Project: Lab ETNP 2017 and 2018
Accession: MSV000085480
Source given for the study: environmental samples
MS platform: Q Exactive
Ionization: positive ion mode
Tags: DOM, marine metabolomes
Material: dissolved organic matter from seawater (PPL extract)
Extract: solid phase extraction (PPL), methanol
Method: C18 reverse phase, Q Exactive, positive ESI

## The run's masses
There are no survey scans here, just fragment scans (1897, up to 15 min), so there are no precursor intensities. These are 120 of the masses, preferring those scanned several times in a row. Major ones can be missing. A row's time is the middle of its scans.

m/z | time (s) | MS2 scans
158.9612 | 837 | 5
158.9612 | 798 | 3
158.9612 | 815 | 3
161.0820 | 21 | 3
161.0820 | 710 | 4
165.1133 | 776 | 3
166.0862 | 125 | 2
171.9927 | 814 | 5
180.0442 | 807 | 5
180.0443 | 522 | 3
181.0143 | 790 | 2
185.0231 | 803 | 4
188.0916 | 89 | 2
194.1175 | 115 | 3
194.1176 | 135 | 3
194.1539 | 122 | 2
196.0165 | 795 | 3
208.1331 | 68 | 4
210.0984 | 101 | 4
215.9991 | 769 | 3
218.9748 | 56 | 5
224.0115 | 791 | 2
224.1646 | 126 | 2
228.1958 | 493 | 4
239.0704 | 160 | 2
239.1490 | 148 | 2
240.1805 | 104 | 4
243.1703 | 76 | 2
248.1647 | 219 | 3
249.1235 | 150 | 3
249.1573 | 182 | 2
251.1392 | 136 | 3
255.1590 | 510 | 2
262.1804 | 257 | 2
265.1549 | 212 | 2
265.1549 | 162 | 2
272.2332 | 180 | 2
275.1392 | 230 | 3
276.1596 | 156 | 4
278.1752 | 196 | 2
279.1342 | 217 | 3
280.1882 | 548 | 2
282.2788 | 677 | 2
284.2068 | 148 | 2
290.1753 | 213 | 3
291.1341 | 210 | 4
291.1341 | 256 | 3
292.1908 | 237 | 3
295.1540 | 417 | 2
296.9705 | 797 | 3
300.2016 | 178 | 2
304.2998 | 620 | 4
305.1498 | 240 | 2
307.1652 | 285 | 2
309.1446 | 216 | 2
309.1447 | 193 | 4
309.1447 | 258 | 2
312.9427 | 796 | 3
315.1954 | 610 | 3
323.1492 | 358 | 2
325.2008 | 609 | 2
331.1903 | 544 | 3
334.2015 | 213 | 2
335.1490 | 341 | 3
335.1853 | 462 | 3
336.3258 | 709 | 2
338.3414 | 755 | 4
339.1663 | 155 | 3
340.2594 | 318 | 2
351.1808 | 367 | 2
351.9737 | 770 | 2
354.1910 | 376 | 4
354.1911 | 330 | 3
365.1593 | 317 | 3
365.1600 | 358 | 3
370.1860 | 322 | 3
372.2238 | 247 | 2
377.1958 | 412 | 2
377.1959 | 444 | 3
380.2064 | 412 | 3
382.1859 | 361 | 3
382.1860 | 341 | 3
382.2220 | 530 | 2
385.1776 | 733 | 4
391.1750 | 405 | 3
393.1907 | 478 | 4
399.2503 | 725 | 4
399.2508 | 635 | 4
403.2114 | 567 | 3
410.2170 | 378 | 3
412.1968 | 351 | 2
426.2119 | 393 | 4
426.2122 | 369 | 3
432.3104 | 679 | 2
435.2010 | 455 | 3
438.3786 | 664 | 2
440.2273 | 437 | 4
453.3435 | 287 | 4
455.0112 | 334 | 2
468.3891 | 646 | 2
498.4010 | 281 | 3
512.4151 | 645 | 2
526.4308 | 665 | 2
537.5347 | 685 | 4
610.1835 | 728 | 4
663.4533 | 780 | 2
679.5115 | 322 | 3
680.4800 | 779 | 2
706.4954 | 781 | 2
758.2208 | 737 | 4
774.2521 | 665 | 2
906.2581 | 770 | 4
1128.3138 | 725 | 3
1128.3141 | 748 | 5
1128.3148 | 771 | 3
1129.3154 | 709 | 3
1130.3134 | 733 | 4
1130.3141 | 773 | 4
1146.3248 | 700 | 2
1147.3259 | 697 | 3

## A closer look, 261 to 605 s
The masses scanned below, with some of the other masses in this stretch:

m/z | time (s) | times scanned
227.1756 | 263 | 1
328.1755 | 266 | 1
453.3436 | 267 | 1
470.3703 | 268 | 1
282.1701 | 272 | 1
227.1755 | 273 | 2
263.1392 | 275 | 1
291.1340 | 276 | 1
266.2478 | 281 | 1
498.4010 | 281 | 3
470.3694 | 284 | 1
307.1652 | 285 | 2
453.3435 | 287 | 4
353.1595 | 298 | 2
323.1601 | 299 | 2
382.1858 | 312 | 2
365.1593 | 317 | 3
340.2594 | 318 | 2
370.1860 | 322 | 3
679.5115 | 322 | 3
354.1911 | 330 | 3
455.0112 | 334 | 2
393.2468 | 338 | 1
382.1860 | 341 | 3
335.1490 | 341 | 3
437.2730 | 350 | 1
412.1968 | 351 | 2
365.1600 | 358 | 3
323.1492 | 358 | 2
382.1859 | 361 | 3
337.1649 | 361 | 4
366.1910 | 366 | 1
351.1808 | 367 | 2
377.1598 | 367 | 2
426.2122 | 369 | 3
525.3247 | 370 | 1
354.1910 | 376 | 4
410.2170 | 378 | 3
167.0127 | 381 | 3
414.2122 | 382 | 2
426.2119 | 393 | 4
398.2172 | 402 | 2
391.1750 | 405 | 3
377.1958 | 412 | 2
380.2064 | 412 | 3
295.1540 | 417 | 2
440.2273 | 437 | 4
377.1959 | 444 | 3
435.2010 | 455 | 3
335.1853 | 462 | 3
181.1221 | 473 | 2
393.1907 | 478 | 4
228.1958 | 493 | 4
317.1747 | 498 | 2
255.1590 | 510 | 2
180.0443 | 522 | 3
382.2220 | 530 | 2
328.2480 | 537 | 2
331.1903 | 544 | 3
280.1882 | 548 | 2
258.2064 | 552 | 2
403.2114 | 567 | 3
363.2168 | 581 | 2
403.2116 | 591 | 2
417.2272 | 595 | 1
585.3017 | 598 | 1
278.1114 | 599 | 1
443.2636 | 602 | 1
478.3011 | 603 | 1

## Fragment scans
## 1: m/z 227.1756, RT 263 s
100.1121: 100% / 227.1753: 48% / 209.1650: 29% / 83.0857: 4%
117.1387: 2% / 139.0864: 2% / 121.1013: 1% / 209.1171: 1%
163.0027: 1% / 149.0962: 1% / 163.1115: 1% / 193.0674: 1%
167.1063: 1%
Composition C12H23N2O2+; not identified further. Confidence 1.00.
Peak formulas, by exact mass:
m/z 227.1753 precursor
m/z 209.1650 C12H21N2O+ loss of H2O
m/z 100.1121 C6H14N+
m/z 83.0857 C6H11+

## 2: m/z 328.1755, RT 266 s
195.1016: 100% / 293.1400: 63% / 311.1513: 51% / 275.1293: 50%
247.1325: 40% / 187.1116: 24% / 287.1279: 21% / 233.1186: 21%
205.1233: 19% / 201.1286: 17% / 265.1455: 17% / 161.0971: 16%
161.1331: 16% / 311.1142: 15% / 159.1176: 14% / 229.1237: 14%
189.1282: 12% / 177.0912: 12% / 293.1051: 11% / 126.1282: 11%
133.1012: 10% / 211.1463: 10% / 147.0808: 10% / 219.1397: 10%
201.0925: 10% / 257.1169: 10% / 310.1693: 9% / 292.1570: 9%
Tentative composition C16H26NO6+. Another ion of the same compound would help confirm this.

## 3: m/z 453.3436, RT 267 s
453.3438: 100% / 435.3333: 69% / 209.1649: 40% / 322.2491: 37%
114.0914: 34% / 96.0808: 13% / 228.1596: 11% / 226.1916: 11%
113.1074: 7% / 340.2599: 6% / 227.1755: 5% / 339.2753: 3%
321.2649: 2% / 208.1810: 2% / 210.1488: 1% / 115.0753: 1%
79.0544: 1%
Composition C24H45N4O4+; not identified further. Confidence 0.99. Class: Lactams.
Peak formulas, by exact mass:
m/z 453.3438 precursor
m/z 435.3333 C24H43N4O3+ loss of H2O
m/z 340.2599 C18H34N3O3+
m/z 339.2753 C18H35N4O2+
m/z 322.2491 C18H32N3O2+
m/z 228.1596 C12H22NO3+
m/z 227.1755 C12H23N2O2+
m/z 226.1916 C12H24N3O+
m/z 209.1649 C12H21N2O+
m/z 114.0914 C6H12NO+
m/z 113.1074 C6H13N2+
m/z 96.0808 C6H10N+

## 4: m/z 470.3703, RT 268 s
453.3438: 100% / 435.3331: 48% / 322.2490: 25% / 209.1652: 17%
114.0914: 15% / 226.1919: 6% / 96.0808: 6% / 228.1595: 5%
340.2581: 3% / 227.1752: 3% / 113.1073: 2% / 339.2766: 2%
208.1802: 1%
Tentatively O=C1CCCCCNC(=O)CCCCCNC(=O)CCCCCNC(=O)CCCCCN1 (C24H44N4O4, [M+NH4]+). Confidence 0.63. Class: Lactams.
Peak formulas, by exact mass:
m/z 453.3438 C24H45N4O4+ loss of NH3
m/z 435.3331 C24H43N4O3+ loss of H2O + NH3
m/z 322.2490 C18H32N3O2+
m/z 228.1595 C12H22NO3+
m/z 226.1919 C12H24N3O+
m/z 209.1652 C12H21N2O+
m/z 114.0914 C6H12NO+
m/z 96.0808 C6H10N+
Possible structures for C24H44N4O4 [M+NH4]+ (probability):
O=C1CCCCCNC(=O)CCCCCNC(=O)CCCCCNC(=O)CCCCCN1: 0.63
something else: 0.37

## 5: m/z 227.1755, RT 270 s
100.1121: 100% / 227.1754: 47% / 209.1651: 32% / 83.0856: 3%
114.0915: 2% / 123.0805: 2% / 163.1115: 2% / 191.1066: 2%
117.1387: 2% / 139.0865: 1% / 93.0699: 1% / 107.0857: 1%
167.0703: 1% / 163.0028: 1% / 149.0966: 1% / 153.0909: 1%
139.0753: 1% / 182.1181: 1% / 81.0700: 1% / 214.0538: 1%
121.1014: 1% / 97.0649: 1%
Composition C12H23N2O2+; not identified further. Confidence 1.00.
Peak formulas, by exact mass:
m/z 227.1754 precursor
m/z 209.1651 C12H21N2O+ loss of H2O
m/z 100.1121 C6H14N+

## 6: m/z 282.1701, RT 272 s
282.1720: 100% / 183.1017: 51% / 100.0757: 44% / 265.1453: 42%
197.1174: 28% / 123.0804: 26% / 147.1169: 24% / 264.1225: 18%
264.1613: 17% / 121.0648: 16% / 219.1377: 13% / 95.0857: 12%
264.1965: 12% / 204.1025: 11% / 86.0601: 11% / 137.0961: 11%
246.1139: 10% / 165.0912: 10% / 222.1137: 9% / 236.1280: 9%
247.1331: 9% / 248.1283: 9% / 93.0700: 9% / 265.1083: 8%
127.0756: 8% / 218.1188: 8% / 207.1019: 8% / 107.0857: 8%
Mass differences fit H2O + NH3 to 247.1331, C2H6O to 236.1280. Small ions: 165.0912 C10H13O2+, 147.1169 C11H15+, 137.0961 C9H13O+, 127.0756 C7H11O2+, 123.0804 C8H11O+, 121.0648 C8H9O+, 107.0857 C8H11+, 100.0757 C5H10NO+, 95.0857 C7H11+, 93.0700 C7H9+, 86.0601 C4H8NO+. No formula scored well. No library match.

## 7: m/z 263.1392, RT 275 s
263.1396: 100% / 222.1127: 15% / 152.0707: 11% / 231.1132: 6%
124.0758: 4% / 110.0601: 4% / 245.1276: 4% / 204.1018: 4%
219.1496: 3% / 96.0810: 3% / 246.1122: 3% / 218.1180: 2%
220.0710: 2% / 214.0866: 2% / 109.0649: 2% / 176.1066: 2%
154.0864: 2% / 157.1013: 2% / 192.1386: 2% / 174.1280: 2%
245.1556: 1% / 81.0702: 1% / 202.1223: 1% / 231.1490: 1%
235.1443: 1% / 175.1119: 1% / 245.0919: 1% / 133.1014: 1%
Composition C14H19N2O3+; not identified further. Confidence 0.98.
Peak formulas, by exact mass:
m/z 263.1396 precursor
m/z 246.1122 C14H16NO3+ loss of NH3
m/z 245.1276 C14H17N2O2+ loss of H2O
m/z 235.1443 C13H19N2O2+ loss of CO
m/z 231.1132 C13H15N2O2+ loss of CH4O
m/z 222.1127 C12H16NO3+ loss of C2H3N
m/z 219.1496 C13H19N2O+ loss of CO2
m/z 218.1180 C13H16NO2+ loss of CH3NO
m/z 214.0866 C13H12NO2+
m/z 204.1018 C12H14NO2+ loss of C2H5NO
m/z 202.1223 C13H16NO+ loss of CH3NO2
m/z 192.1386 C12H18NO+ loss of C2HNO2
m/z 176.1066 C11H14NO+ loss of C3H5NO2
m/z 175.1119 C12H15O+ loss of C2H4N2O2
m/z 174.1280 C12H16N+ loss of C2H3NO3
m/z 157.1013 C12H13+
m/z 154.0864 C8H12NO2+
m/z 152.0707 C8H10NO2+
m/z 133.1014 C10H13+
m/z 124.0758 C7H10NO+
m/z 110.0601 C6H8NO+
m/z 109.0649 C7H9O+
m/z 96.0810 C6H10N+
m/z 81.0702 C6H9+

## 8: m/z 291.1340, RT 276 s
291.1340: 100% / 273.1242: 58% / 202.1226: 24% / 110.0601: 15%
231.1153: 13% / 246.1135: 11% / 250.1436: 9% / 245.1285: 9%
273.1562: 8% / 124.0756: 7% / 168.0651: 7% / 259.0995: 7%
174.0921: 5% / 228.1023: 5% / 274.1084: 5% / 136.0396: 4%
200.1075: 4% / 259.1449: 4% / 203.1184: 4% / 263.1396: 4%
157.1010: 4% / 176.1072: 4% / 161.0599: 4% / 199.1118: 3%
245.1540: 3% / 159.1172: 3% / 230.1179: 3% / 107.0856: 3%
Composition C15H19N2O4+; not identified further. Confidence 0.94.
Peak formulas, by exact mass:
m/z 291.1340 precursor
m/z 274.1084 C15H16NO4+ loss of NH3
m/z 273.1242 C15H17N2O3+ loss of H2O
m/z 263.1396 C14H19N2O3+ loss of CO
m/z 246.1135 C14H16NO3+ loss of CH3NO
m/z 245.1285 C14H17N2O2+ loss of CH2O2
m/z 230.1179 C14H16NO2+ loss of CH3NO2
m/z 228.1023 C14H14NO2+ loss of CH5NO2
m/z 203.1184 C12H15N2O+ loss of C3H4O3
m/z 202.1226 C13H16NO+ loss of C2H3NO3
m/z 200.1075 C13H14NO+ loss of C2H5NO3
m/z 199.1118 C14H15O+ loss of CH4N2O3
m/z 176.1072 C11H14NO+
m/z 174.0921 C11H12NO+
m/z 168.0651 C8H10NO3+
m/z 161.0599 C10H9O2+
m/z 159.1172 C12H15+
m/z 157.1010 C12H13+
m/z 136.0396 C7H6NO2+
m/z 124.0756 C7H10NO+
m/z 110.0601 C6H8NO+
m/z 107.0856 C8H11+

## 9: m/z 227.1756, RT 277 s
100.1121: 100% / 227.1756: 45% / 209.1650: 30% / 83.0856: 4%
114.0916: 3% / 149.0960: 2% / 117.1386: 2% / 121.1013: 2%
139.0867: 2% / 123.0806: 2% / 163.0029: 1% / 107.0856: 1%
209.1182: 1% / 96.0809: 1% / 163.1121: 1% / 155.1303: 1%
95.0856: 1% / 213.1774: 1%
Composition C12H23N2O2+; not identified further. Confidence 1.00.
Peak formulas, by exact mass:
m/z 227.1756 precursor
m/z 209.1650 C12H21N2O+ loss of H2O
m/z 100.1121 C6H14N+
m/z 83.0856 C6H11+

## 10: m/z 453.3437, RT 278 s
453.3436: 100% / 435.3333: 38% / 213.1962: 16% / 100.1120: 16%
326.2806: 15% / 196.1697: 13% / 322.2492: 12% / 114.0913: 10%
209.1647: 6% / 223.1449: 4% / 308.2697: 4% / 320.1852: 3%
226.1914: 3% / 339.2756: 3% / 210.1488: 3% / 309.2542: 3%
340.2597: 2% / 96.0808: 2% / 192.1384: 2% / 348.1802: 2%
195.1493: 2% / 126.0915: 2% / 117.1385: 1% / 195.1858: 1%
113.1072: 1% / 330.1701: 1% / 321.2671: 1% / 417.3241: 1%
Composition C24H45N4O4+; not identified further. Confidence 1.00. Class: Lactams.
Peak formulas, by exact mass:
m/z 453.3436 precursor
m/z 435.3333 C24H43N4O3+ loss of H2O
m/z 340.2597 C18H34N3O3+
m/z 339.2756 C18H35N4O2+
m/z 326.2806 C18H36N3O2+
m/z 322.2492 C18H32N3O2+
m/z 309.2542 C18H33N2O2+
m/z 308.2697 C18H34N3O+
m/z 226.1914 C12H24N3O+
m/z 223.1449 C12H19N2O2+
m/z 213.1962 C12H25N2O+
m/z 210.1488 C12H20NO2+
m/z 209.1647 C12H21N2O+
m/z 196.1697 C12H22NO+
m/z 195.1493 C11H19N2O+
m/z 192.1384 C12H18NO+
m/z 126.0915 C7H12NO+
m/z 114.0913 C6H12NO+
m/z 100.1120 C6H14N+
m/z 96.0808 C6H10N+

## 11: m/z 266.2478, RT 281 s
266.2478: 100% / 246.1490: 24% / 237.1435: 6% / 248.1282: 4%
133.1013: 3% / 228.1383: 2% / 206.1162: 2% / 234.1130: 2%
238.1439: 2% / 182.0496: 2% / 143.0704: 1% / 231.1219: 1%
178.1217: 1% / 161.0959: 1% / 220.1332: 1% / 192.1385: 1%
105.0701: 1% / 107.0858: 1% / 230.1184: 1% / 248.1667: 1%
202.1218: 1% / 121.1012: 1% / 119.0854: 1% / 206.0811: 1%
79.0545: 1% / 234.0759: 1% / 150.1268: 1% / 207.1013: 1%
No formula scored well. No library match.

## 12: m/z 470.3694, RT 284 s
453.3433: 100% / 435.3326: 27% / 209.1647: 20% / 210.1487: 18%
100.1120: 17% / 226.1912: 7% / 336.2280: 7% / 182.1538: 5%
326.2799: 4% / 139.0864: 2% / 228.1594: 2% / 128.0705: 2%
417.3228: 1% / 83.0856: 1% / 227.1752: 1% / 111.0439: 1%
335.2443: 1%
Tentatively O=C1CCCCC(=O)NCCCCCCNC(=O)CCCCC(=O)NCCCCCCN1 (C24H44N4O4, [M+NH4]+). Confidence 0.68. Class: Lactams.
Peak formulas, by exact mass:
m/z 453.3433 C24H45N4O4+ loss of NH3
m/z 435.3326 C24H43N4O3+ loss of H2O + NH3
m/z 226.1912 C12H24N3O+
m/z 210.1487 C12H20NO2+
m/z 209.1647 C12H21N2O+
m/z 182.1538 C11H20NO+
m/z 100.1120 C6H14N+
Possible structures for C24H44N4O4 [M+NH4]+ (probability):
O=C1CCCCC(=O)NCCCCCCNC(=O)CCCCC(=O)NCCCCCCN1: 0.68
something else: 0.32

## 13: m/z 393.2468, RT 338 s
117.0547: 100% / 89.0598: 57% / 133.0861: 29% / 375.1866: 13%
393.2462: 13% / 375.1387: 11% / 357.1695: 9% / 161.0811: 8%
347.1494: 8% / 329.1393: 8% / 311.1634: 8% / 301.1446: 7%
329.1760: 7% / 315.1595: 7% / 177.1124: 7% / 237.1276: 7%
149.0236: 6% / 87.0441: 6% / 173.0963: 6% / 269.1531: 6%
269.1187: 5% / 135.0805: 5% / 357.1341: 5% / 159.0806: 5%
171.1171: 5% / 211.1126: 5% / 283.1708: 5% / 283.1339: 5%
Small ions: 161.0811 C7H13O4+, 135.0805 C9H11O+, 133.0861 C6H13O3+, 117.0547 C5H9O3+, 89.0598 C4H9O2+, 87.0441 C4H7O2+. Possible markers: 133.0861 (polyethylene glycol unit), 89.0598 (polyethylene glycol unit). Tentative formulas, best first: C19H37O8+ 0.22. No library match.

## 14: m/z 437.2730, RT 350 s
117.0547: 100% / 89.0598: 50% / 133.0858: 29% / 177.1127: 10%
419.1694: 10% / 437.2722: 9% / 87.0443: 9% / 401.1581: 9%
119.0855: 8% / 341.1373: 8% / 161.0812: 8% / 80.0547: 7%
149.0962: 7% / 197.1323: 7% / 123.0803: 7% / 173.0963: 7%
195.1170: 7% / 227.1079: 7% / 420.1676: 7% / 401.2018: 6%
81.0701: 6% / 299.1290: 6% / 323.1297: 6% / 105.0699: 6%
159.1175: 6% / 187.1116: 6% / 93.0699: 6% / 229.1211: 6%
Small ions: 161.0812 C7H13O4+, 149.0962 C10H13O+, 133.0858 C6H13O3+, 123.0803 C8H11O+, 119.0855 C9H11+, 117.0547 C5H9O3+, 105.0699 C8H9+, 93.0699 C7H9+, 89.0598 C4H9O2+, 87.0443 C4H7O2+, 81.0701 C6H9+. Possible markers: 133.0858 (polyethylene glycol unit), 89.0598 (polyethylene glycol unit). Tentative formulas, best first: C21H41O9+ 0.23. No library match.

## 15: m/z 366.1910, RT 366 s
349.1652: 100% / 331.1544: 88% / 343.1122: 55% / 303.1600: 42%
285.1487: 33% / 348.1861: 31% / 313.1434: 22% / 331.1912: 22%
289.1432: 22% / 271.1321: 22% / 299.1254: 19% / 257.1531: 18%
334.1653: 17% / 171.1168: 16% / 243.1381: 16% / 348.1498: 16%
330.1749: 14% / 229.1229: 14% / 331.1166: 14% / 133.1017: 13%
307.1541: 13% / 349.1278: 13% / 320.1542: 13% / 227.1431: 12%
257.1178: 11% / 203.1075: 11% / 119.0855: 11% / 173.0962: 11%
Mass differences fit NH3 to 349.1652, CH4O to 334.1653, H2O + NH3 to 331.1544. Small ions: 171.1168 C13H15+, 133.1017 C10H13+, 119.0855 C9H11+. No formula scored well. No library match.

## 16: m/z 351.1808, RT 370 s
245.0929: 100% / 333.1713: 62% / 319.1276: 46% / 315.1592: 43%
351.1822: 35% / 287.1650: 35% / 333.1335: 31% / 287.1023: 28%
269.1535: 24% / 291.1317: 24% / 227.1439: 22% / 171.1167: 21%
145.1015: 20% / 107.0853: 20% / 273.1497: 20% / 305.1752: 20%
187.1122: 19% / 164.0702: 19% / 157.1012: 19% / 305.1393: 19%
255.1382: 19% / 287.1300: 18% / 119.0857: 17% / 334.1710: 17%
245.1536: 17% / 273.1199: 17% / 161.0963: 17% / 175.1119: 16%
Likely formula C19H26O6 ([M+H]+, ion C19H27O6+). Confidence 0.82.
Peak formulas, by exact mass:
m/z 351.1822 precursor
m/z 315.1592 C19H23O4+ loss of 2 H2O
m/z 305.1752 C18H25O4+ loss of CH2O2
m/z 305.1393 C17H21O5+ loss of C2H6O
m/z 287.1650 C18H23O3+ loss of CH2O2 + H2O
m/z 269.1535 C18H21O2+
m/z 255.1382 C17H19O2+
m/z 245.1536 C16H21O2+
m/z 227.1439 C16H19O+
m/z 187.1122 C13H15O+
m/z 175.1119 C12H15O+
m/z 171.1167 C13H15+
m/z 161.0963 C11H13O+
m/z 157.1012 C12H13+
m/z 145.1015 C11H13+
m/z 119.0857 C9H11+
m/z 107.0853 C8H11+

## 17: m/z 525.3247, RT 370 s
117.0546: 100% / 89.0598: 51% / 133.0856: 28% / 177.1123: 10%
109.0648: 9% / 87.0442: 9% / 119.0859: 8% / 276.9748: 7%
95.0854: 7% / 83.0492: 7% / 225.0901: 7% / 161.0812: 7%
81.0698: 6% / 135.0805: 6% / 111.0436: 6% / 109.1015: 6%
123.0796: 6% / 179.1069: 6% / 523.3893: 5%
Small ions: 161.0812 C7H13O4+, 135.0805 C9H11O+, 133.0856 C6H13O3+, 119.0859 C9H11+, 117.0546 C5H9O3+, 111.0436 C6H7O2+, 109.1015 C8H13+, 109.0648 C7H9O+, 95.0854 C7H11+, 89.0598 C4H9O2+, 87.0442 C4H7O2+, 83.0492 C5H7O+, 81.0698 C6H9+. Possible markers: 133.0856 (polyethylene glycol unit), 89.0598 (polyethylene glycol unit). No formula scored well. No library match.

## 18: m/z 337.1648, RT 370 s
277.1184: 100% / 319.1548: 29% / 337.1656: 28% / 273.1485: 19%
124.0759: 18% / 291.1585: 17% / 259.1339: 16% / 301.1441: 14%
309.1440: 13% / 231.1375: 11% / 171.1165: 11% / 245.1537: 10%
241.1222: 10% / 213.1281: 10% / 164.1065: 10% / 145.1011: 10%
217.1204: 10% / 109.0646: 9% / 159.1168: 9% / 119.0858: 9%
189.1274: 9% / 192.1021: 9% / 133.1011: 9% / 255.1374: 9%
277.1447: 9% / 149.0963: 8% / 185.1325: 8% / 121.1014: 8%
Likely formula C18H24O6 ([M+H]+, ion C18H25O6+). Confidence 0.82.
Peak formulas, by exact mass:
m/z 337.1656 precursor
m/z 319.1548 C18H23O5+ loss of H2O
m/z 301.1441 C18H21O4+ loss of 2 H2O
m/z 291.1585 C17H23O4+ loss of CH2O2
m/z 273.1485 C17H21O3+ loss of CH2O2 + H2O
m/z 259.1339 C16H19O3+ loss of C2H6O3
m/z 255.1374 C17H19O2+
m/z 245.1537 C16H21O2+ loss of C2H4O4
m/z 241.1222 C16H17O2+
m/z 231.1375 C15H19O2+
m/z 213.1281 C15H17O+
m/z 189.1274 C13H17O+
m/z 185.1325 C14H17+
m/z 171.1165 C13H15+
m/z 159.1168 C12H15+
m/z 149.0963 C10H13O+
m/z 145.1011 C11H13+
m/z 133.1011 C10H13+
m/z 121.1014 C9H13+
m/z 119.0858 C9H11+
m/z 109.0646 C7H9O+

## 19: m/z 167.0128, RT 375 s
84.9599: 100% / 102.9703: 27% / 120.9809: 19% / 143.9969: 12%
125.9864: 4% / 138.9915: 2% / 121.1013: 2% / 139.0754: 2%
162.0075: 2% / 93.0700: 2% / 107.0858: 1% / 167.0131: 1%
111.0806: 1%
Likely inorganic or metal-containing ion. Confidence 0.80.

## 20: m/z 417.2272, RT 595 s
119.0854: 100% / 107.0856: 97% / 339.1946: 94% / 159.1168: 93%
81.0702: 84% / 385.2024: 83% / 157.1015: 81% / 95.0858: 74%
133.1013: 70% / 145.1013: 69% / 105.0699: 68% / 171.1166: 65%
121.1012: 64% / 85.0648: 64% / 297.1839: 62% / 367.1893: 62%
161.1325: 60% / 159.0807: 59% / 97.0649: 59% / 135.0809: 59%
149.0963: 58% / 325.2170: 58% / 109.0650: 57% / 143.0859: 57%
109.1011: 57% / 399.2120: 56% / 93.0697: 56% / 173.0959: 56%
Likely formula C24H32O6 ([M+H]+, ion C24H33O6+). Confidence 0.83.
Peak formulas, by exact mass:
m/z 385.2024 C23H29O5+ loss of CH4O
m/z 367.1893 C23H27O4+
m/z 339.1946 C22H27O3+ loss of C2H6O3
m/z 325.2170 C22H29O2+ loss of C2H4O4
m/z 297.1839 C20H25O2+
m/z 173.0959 C12H13O+
m/z 171.1166 C13H15+
m/z 161.1325 C12H17+
m/z 159.1168 C12H15+
m/z 159.0807 C11H11O+
m/z 157.1015 C12H13+
m/z 149.0963 C10H13O+
m/z 145.1013 C11H13+
m/z 143.0859 C11H11+
m/z 135.0809 C9H11O+
m/z 133.1013 C10H13+
m/z 121.1012 C9H13+
m/z 119.0854 C9H11+
m/z 109.1011 C8H13+
m/z 109.0650 C7H9O+
m/z 107.0856 C8H11+
m/z 105.0699 C8H9+
m/z 97.0649 C6H9O+
m/z 95.0858 C7H11+
m/z 93.0697 C7H9+
m/z 85.0648 C5H9O+
m/z 81.0702 C6H9+
Possible structures for C24H32O6 [M+H]+ (probability):
Asperterpene F, C=C1CC2C3(C)CCC(=O)C(C)(C)C3C(=O)C(O)C2(C)C2C(=O)OC(C)C(=O)C12C: 0.19
C=C1CC23CC1(CC)CCC2C12CCC(OC(C)=O)C(C)(C(=O)O1)C2C3C(=O)OC: 0.07
something else: 0.74

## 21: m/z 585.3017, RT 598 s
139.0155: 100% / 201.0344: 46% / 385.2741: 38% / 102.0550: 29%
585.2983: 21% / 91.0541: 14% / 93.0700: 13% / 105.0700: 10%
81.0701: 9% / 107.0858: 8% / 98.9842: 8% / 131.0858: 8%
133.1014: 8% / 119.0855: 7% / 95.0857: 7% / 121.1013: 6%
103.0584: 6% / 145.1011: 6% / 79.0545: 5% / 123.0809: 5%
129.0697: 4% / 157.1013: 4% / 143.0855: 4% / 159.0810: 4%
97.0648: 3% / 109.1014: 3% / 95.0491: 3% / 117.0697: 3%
Small ions: 145.1011 C11H13+, 133.1014 C10H13+, 131.0858 C10H11+, 121.1013 C9H13+, 119.0855 C9H11+, 107.0858 C8H11+, 105.0700 C8H9+, 102.0550 C4H8NO2+, 95.0857 C7H11+, 93.0700 C7H9+, 91.0541 C7H7+, 81.0701 C6H9+, 79.0545 C6H7+. No formula scored well. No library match.

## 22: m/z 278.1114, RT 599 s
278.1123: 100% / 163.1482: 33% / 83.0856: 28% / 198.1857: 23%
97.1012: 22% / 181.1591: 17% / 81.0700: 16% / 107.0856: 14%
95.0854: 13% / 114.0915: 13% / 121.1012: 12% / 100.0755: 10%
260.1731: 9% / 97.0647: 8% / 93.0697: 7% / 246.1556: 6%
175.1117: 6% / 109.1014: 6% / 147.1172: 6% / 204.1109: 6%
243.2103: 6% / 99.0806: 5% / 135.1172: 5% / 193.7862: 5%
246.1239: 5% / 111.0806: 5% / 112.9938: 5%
Tentative composition C12H25BrNO+. Confidence 0.70.
Peak formulas, by exact mass:
m/z 278.1123 precursor
m/z 198.1857 C12H24NO+ loss of HBr
m/z 135.1172 C10H15+
m/z 121.1012 C9H13+
m/z 114.0915 C6H12NO+
m/z 111.0806 C7H11O+
m/z 109.1014 C8H13+
m/z 107.0856 C8H11+
m/z 100.0755 C5H10NO+
m/z 99.0806 C6H11O+
m/z 97.1012 C7H13+
m/z 97.0647 C6H9O+
m/z 95.0854 C7H11+
m/z 93.0697 C7H9+
m/z 83.0856 C6H11+
m/z 81.0700 C6H9+
Possible structures for C12H24BrNO [M+H]+ (probability):
12-bromododecanamide, NC(=O)CCCCCCCCCCCBr: 0.37
something else: 0.63

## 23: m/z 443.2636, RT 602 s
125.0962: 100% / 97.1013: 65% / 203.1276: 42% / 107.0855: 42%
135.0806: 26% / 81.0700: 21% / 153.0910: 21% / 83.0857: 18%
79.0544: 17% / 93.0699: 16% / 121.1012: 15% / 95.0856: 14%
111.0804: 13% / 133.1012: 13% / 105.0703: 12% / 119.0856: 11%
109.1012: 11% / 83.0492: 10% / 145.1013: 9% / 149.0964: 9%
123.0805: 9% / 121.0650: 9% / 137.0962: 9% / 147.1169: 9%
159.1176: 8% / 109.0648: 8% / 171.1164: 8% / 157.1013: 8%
Tentative formulas, best first: C23H39O8+ 0.87. Under C23H39O8+: assigned ions: 203.1276 C10H19O4+, 171.1164 C13H15+, 159.1176 C12H15+, 157.1013 C12H13+, 153.0910 C9H13O2+, 149.0964 C10H13O+, 147.1169 C11H15+, 145.1013 C11H13+, 137.0962 C9H13O+, 135.0806 C9H11O+, 133.1012 C10H13+, 125.0962 C8H13O+, 123.0805 C8H11O+, 121.1012 C9H13+, 121.0650 C8H9O+, 119.0856 C9H11+, 111.0804 C7H11O+, 109.1012 C8H13+, 109.0648 C7H9O+, 107.0855 C8H11+, 105.0703 C8H9+, 97.1013 C7H13+, 95.0856 C7H11+, 93.0699 C7H9+, 83.0857 C6H11+, 83.0492 C5H7O+, 81.0700 C6H9+, 79.0544 C6H7+. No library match.

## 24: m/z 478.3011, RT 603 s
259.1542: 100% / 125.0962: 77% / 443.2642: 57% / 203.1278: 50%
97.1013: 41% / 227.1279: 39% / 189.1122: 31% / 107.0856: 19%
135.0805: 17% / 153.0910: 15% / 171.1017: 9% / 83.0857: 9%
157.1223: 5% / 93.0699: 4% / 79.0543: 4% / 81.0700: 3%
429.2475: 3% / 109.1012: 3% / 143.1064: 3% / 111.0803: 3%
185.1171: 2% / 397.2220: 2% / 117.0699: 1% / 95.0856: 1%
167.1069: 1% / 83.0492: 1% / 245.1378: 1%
Tentative composition C23H44NO9+.
Peak formulas, by exact mass:
m/z 443.2642 C23H39O8+ loss of H2O + NH3
m/z 259.1542 C13H23O5+
m/z 227.1279 C12H19O4+
m/z 203.1278 C10H19O4+
m/z 189.1122 C9H17O4+
m/z 171.1017 C9H15O3+
m/z 157.1223 C9H17O2+
m/z 153.0910 C9H13O2+
m/z 135.0805 C9H11O+
m/z 125.0962 C8H13O+
m/z 107.0856 C8H11+
m/z 97.1013 C7H13+
m/z 93.0699 C7H9+
m/z 83.0857 C6H11+

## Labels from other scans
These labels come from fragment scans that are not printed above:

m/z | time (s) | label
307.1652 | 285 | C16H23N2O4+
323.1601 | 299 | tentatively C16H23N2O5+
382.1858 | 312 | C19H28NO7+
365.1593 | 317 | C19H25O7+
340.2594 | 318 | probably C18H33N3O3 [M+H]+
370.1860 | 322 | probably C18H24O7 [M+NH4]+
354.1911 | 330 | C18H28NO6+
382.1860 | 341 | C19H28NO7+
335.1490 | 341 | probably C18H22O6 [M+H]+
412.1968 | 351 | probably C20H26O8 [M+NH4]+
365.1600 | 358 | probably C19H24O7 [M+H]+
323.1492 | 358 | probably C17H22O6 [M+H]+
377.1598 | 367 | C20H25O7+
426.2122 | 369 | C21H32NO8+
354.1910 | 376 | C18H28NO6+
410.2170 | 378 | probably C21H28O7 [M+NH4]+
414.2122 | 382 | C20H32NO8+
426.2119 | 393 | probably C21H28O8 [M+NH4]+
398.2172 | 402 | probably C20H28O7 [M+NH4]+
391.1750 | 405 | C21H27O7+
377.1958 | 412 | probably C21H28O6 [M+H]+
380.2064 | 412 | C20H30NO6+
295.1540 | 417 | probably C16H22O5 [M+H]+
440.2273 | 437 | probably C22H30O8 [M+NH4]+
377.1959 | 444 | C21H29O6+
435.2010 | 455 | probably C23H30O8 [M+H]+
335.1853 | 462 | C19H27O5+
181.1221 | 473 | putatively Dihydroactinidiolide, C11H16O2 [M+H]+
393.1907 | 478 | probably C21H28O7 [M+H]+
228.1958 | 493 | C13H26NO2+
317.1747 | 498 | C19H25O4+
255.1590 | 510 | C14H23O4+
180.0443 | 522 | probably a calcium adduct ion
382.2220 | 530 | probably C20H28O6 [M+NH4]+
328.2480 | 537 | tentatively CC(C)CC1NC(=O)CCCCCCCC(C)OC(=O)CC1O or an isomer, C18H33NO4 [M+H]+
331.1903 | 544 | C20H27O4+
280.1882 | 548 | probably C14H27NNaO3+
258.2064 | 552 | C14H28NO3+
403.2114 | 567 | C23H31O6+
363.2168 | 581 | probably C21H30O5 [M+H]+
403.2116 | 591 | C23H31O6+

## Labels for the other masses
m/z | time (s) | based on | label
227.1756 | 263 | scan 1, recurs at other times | C12H23N2O2+ (perhaps background, or a peak's tail)
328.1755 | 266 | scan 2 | tentatively C16H26NO6+
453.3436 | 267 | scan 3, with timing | probably [M+H]+ of the molecule that gives 470.3703 (tentatively O=C1CCCCCNC(=O)CCCCCNC(=O)CCCCCNC(=O)CCCCCN1), usually a lab contaminant
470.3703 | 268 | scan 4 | tentatively O=C1CCCCCNC(=O)CCCCCNC(=O)CCCCCNC(=O)CCCCCN1, C24H44N4O4 [M+NH4]+, usually a lab contaminant
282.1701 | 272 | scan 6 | unassigned
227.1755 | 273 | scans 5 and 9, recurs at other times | C12H23N2O2+ (perhaps background, or a peak's tail)
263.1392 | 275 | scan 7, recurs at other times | C14H19N2O3+ (perhaps background, or a peak's tail)
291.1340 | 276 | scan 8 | C15H19N2O4+
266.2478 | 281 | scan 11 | unassigned
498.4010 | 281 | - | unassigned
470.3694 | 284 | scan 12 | tentatively O=C1CCCCC(=O)NCCCCCCNC(=O)CCCCC(=O)NCCCCCCN1, C24H44N4O4 [M+NH4]+, usually a lab contaminant
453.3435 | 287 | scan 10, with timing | probably [M+H]+ of the molecule that gives 470.3694 (tentatively O=C1CCCCC(=O)NCCCCCCNC(=O)CCCCC(=O)NCCCCCCN1), usually a lab contaminant
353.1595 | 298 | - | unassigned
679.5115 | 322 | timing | probably [2M+H]+ of the molecule that gives 340.2594 (C18H33N3O3)
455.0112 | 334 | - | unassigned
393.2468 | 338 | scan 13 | unassigned
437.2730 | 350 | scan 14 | unassigned
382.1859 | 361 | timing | probably [M+NH4]+ of the molecule that gives 365.1600 (C19H24O7)
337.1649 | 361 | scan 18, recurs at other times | probably C18H24O6 [M+H]+ (perhaps background, or a peak's tail)
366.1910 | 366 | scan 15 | unassigned
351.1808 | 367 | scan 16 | probably C19H26O6 [M+H]+
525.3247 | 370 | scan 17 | unassigned
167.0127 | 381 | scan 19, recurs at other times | probably an inorganic or metal-containing ion (perhaps background, or a peak's tail)
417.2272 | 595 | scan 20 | probably C24H32O6 [M+H]+
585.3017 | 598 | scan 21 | unassigned
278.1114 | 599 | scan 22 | tentatively C12H25BrNO+
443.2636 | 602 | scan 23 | unassigned
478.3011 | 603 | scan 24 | tentatively C23H44NO9+

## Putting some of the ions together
- At 268 s, 2 masses probably come from one molecule, tentatively O=C1CCCCCNC(=O)CCCCCNC(=O)CCCCCNC(=O)CCCCCN1 (C24H44N4O4), usually a lab contaminant: 470.3703 [M+NH4]+ and 453.3436 [M+H]+.
- At 284 s, 2 masses probably come from one molecule, tentatively O=C1CCCCC(=O)NCCCCCCNC(=O)CCCCC(=O)NCCCCCCN1 (C24H44N4O4), usually a lab contaminant: 470.3694 [M+NH4]+ and 453.3435 [M+H]+.
- At 318 s, 2 masses probably come from one molecule, C18H33N3O3: 340.2594 [M+H]+ and 679.5115 [2M+H]+.
- At 358 s, 2 masses probably come from one molecule, C19H24O7: 365.1600 [M+H]+ and 382.1859 [M+NH4]+.